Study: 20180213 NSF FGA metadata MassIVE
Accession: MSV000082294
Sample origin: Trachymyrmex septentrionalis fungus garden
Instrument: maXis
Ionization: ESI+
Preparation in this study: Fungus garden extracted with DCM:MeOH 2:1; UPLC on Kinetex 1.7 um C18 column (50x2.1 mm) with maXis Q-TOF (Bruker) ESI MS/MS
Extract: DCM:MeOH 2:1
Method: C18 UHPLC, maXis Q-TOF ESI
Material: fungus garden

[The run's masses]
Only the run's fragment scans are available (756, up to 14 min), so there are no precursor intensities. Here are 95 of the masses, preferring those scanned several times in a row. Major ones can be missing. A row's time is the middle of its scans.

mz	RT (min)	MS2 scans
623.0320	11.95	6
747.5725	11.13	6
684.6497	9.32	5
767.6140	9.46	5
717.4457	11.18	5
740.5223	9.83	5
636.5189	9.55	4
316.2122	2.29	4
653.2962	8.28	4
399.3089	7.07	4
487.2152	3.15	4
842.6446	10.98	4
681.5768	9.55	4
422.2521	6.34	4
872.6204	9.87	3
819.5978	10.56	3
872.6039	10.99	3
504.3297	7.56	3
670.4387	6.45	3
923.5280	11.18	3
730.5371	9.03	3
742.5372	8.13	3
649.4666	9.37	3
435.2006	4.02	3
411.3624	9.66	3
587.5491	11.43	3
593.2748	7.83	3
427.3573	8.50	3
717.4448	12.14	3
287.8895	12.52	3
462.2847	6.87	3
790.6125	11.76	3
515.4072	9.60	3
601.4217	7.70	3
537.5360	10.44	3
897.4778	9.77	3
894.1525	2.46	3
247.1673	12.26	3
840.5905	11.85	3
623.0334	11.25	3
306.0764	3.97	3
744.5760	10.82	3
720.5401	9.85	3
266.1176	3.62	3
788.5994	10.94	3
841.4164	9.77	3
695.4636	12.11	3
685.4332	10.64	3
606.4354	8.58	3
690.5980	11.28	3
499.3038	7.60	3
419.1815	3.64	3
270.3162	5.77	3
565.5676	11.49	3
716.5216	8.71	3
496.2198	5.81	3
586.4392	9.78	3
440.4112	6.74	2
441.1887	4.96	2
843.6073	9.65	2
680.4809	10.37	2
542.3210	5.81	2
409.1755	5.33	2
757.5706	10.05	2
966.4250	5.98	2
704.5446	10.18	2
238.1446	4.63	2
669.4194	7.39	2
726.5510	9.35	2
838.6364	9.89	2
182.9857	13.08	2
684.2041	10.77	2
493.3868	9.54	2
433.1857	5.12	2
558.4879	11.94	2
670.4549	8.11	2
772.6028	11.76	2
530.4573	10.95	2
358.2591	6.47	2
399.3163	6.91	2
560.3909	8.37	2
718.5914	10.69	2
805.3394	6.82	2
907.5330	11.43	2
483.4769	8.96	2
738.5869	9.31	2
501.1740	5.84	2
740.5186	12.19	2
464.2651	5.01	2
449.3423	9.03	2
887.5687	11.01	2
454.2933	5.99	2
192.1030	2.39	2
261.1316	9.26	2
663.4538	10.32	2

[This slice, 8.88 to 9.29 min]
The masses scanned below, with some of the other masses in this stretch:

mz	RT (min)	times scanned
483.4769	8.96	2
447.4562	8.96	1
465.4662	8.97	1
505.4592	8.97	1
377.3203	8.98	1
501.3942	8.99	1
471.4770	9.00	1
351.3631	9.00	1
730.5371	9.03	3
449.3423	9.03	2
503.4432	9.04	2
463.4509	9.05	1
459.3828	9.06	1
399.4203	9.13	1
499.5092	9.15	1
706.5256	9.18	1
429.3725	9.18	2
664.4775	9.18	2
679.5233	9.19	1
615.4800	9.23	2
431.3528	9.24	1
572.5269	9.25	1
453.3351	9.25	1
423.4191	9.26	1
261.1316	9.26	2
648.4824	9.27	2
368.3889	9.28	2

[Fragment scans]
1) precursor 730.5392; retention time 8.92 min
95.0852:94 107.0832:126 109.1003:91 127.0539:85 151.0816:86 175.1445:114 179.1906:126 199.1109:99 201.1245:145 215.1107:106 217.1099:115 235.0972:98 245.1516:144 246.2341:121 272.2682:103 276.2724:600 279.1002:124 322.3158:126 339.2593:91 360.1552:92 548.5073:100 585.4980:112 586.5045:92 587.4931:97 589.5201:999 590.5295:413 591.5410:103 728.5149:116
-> Fragments are those of a phosphatidylethanolamine. Mass fits PE 35:2, C40H76NO8P, as [M+H]+. Sum composition; the individual chains are not resolved.
Fragment ions: 589.5201 C38H69O4+; 585.4980 C35H70O4P+; 360.1552 C16H27NO6P+; 245.1516 C16H21O2+; 235.0972 C13H15O4+; 199.1109 C14H15O+; 127.0539 C10H7+; 109.1003 C8H13+; 95.0852 C7H11+

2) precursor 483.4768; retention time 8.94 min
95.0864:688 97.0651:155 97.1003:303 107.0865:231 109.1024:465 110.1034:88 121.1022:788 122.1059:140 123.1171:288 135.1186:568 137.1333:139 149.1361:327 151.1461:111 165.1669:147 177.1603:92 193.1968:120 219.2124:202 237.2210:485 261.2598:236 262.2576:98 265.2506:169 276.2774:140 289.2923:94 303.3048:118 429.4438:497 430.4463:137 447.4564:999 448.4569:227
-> Neutral losses: 2 H2O to 447.4564, 3 H2O to 429.4438. Tentative formulas, best first: C31H63O3+ 0.62. Top candidate: [M+H]+ of C31H62O3. Under C31H63O3+: assigned product ions: 447.4564 C31H59O+, 429.4438 C31H57+, 265.2506 C18H33O+, 237.2210 C16H29O+, 137.1333 C10H17+, 123.1171 C9H15+, 121.1022 C9H13+, 107.0865 C8H11+, 97.1003 C7H13+, 97.0651 C6H9O+, 95.0864 C7H11+.

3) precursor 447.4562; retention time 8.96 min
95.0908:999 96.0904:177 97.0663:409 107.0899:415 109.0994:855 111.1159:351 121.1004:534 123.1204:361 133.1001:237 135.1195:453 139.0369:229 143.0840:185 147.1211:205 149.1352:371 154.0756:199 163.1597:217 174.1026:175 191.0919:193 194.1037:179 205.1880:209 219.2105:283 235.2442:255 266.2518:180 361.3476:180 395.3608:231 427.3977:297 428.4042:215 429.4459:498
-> Neutral losses: H2O to 429.4459. Fragments with one fitting formula: 111.1159 C8H15+.

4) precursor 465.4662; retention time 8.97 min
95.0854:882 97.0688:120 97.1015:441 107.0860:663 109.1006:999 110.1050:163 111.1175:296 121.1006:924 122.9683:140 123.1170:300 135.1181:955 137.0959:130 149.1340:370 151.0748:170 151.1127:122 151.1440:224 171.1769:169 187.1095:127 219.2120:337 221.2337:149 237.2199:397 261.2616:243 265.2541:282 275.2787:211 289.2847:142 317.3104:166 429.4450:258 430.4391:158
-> A weak lead: FA 30:1 methyl ester, C31H60O2, [M+H]+.
Fragment ions: 429.4450 C31H57+; 265.2541 C18H33O+; 237.2199 C16H29O+; 219.2120 C16H27+; 151.1127 C10H15O+; 137.0959 C9H13O+; 123.1170 C9H15+; 121.1006 C9H13+; 111.1175 C8H15+; 109.1006 C8H13+; 107.0860 C8H11+; 97.1015 C7H13+; 95.0854 C7H11+

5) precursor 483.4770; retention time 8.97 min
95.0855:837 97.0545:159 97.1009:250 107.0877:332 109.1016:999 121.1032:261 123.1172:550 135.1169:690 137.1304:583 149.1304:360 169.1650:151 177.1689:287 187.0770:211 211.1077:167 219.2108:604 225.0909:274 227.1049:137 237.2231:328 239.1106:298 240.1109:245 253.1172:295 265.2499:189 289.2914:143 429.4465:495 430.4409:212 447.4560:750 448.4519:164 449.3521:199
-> Tentative composition C31H63O3+.

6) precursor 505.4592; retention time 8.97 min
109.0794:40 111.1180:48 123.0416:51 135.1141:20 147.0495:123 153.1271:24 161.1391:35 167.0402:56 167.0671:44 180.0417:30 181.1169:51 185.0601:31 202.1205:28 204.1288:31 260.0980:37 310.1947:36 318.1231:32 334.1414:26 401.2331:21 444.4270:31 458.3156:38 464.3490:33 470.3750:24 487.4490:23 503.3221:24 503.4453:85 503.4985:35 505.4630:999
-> Neutral losses: H2O to 487.4490. Fragments with one fitting formula: 161.1391 C6H17N4O+.

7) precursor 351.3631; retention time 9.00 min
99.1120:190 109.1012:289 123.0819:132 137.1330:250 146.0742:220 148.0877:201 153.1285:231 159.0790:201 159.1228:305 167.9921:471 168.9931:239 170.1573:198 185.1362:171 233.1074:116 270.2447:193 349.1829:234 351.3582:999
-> Fragments with one fitting formula: 137.1330 C10H17+, 109.1012 C8H13+.

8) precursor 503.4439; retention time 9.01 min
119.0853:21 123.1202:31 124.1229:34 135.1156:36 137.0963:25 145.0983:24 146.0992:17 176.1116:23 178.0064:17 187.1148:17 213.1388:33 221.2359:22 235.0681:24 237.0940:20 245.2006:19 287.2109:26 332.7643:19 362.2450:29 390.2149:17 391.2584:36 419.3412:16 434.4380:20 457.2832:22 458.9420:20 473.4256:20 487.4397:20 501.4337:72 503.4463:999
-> Fragments with one fitting formula: 119.0853 C9H11+.

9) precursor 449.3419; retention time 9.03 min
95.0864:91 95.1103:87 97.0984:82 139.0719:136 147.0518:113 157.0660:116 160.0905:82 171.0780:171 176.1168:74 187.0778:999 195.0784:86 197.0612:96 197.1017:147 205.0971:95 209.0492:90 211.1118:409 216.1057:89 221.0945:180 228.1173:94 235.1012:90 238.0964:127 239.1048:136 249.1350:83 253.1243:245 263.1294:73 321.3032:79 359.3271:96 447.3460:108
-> Fragments with one fitting formula: 95.0864 C7H11+.

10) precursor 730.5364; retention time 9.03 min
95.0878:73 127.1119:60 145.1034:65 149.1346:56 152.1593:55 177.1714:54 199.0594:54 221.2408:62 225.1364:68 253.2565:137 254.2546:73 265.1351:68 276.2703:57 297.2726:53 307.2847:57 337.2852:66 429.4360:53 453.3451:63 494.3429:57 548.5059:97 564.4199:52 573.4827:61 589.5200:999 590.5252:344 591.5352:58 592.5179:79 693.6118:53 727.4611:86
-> PE 35:2, C40H76NO8P, [M+H]+; phosphatidylethanolamine by its class-specific fragments.
Fragment ions: 591.5352 C38H71O4+; 589.5200 C38H69O4+; 337.2852 C18H42O3P+; 276.2703 C19H34N+; 199.0594 C9H11O5+; 127.1119 C8H15O+

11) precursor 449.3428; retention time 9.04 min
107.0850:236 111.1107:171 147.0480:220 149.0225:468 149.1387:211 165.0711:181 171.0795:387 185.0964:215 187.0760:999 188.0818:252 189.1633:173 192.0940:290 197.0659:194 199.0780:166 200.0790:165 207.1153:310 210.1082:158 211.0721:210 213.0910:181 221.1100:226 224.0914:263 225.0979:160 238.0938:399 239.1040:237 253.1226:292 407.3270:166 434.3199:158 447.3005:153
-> Fragments with one fitting formula: 149.1387 C5H17N4O+, 107.0850 C8H11+.

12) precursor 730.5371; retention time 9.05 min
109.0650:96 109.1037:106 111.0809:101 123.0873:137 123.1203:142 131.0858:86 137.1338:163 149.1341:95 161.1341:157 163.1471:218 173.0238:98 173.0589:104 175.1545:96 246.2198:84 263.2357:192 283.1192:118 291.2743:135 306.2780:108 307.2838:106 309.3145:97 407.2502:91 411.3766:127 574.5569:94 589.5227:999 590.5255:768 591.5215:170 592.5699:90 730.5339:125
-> [M+H]+ of PE 35:2, C40H76NO8P (rule-based lipid annotation).
Fragment ions: 730.5339 C40H77NO8P+ (precursor); 590.5255 C34H73NO4P+; 589.5227 C38H69O4+; 574.5569 C38H72NO2+; 309.3145 C21H41O+; 306.2780 C20H36NO+; 263.2357 C18H31O+; 246.2198 C17H28N+; 173.0589 C11H9O2+; 163.1471 C12H19+; 131.0858 C10H11+; 111.0809 C7H11O+; 109.0650 C7H9O+

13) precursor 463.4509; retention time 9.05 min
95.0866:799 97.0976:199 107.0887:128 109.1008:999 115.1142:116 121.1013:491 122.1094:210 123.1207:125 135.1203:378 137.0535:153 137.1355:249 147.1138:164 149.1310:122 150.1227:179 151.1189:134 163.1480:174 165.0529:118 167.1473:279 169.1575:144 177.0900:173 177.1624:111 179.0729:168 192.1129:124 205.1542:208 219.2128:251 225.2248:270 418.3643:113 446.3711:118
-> Tentative formulas, best first: C31H59O2+ 0.58. Under C31H59O2+: peaks explained: 177.1624 C13H21+, 169.1575 C11H21O+, 163.1480 C12H19+, 149.1310 C11H17+, 121.1013 C9H13+, 109.1008 C8H13+, 95.0866 C7H11+.

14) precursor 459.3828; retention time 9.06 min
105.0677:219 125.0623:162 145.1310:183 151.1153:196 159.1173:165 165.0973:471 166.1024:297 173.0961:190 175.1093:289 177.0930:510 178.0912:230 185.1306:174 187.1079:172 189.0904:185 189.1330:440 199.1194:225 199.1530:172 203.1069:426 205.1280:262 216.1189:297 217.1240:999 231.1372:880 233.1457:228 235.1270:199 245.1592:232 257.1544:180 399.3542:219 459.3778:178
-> Tentative composition C30H51O3+. Some main peaks are unassigned, so the spectrum may be mixed.

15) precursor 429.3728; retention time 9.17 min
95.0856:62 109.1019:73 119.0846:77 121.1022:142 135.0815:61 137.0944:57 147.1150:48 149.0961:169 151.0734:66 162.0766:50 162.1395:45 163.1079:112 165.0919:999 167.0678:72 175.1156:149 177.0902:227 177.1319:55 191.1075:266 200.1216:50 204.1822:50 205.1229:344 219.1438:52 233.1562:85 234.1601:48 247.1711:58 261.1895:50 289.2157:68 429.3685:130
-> Composition C29H49O2+; not identified further. Likely class: Prenol lipids.
Structure candidates for C29H48O2 [M+H]+, most likely first: Cc1c(C)c2c(c(C)c1O)CCC(C)(C=CCC(C)CCCC(C)CCCC(C)C)O2: 0.26; other: 0.74
Fragment ions: 429.3685 C29H49O2+ (precursor); 289.2157 C19H29O2+; 205.1229 C13H17O2+; 191.1075 C12H15O2+; 177.0902 C11H13O2+; 165.0919 C10H13O2+; 149.0961 C10H13O+; 137.0944 C9H13O+; 121.1022 C9H13+; 119.0846 C9H11+; 109.1019 C8H13+; 95.0856 C7H11+

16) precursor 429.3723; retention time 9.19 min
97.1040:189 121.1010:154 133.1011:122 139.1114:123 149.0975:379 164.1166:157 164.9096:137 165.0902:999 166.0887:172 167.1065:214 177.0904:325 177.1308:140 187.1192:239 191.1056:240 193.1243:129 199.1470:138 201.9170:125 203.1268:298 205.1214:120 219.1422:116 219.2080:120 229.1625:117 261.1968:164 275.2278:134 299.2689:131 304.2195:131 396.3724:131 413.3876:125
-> Tentative composition C29H49O2+.

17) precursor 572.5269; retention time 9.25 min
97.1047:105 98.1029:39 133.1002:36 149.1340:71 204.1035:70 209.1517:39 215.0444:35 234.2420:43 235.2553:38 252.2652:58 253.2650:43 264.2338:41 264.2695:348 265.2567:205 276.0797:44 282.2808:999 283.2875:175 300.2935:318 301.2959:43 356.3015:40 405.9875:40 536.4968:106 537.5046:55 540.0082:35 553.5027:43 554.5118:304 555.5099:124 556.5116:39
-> Ion C34H70NO5+, likely [M+H]+ of C34H69NO5; structure open.
Fragment ions: 554.5118 C34H68NO4+; 282.2808 C18H36NO+; 264.2695 C18H34N+; 264.2338 C17H30NO+

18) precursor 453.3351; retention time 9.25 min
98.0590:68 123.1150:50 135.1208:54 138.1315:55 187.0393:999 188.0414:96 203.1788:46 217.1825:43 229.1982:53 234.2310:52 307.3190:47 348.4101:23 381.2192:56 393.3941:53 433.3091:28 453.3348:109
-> Tentative composition C30H45O3+.
Fragment ions: 453.3348 C30H45O3+ (precursor); 203.1788 C15H23+; 187.0393 C11H7O3+

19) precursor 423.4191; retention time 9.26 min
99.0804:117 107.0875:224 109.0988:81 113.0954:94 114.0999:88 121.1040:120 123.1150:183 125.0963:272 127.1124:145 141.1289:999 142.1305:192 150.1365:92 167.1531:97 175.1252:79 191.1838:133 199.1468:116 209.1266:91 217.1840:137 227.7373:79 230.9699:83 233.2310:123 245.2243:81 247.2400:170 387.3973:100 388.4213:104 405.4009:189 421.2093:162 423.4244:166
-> Neutral losses: 2 H2O to 387.3973. Fragments with one fitting formula: 127.1124 C8H15O+.

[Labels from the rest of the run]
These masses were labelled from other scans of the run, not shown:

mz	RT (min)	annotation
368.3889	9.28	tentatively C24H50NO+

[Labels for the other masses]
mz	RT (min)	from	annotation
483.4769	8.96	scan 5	tentatively C31H63O3+
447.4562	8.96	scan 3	unassigned
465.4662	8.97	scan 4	tentatively FA 30:1 methyl ester, C31H60O2 [M+H]+
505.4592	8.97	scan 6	unassigned
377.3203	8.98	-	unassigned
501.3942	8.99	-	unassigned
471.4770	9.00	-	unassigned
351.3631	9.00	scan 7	unassigned
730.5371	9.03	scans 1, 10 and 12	PE 35:2, C40H76NO8P [M+H]+
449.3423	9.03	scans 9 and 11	unassigned
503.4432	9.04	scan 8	unassigned
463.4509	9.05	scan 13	unassigned
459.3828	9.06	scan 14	tentatively C30H51O3+ (the spectrum may be mixed)
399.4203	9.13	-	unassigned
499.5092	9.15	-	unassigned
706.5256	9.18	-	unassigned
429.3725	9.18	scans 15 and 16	C29H49O2+
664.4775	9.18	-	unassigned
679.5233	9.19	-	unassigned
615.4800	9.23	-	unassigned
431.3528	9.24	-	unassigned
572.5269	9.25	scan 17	probably C34H69NO5 [M+H]+
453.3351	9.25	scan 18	tentatively C30H45O3+
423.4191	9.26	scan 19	unassigned
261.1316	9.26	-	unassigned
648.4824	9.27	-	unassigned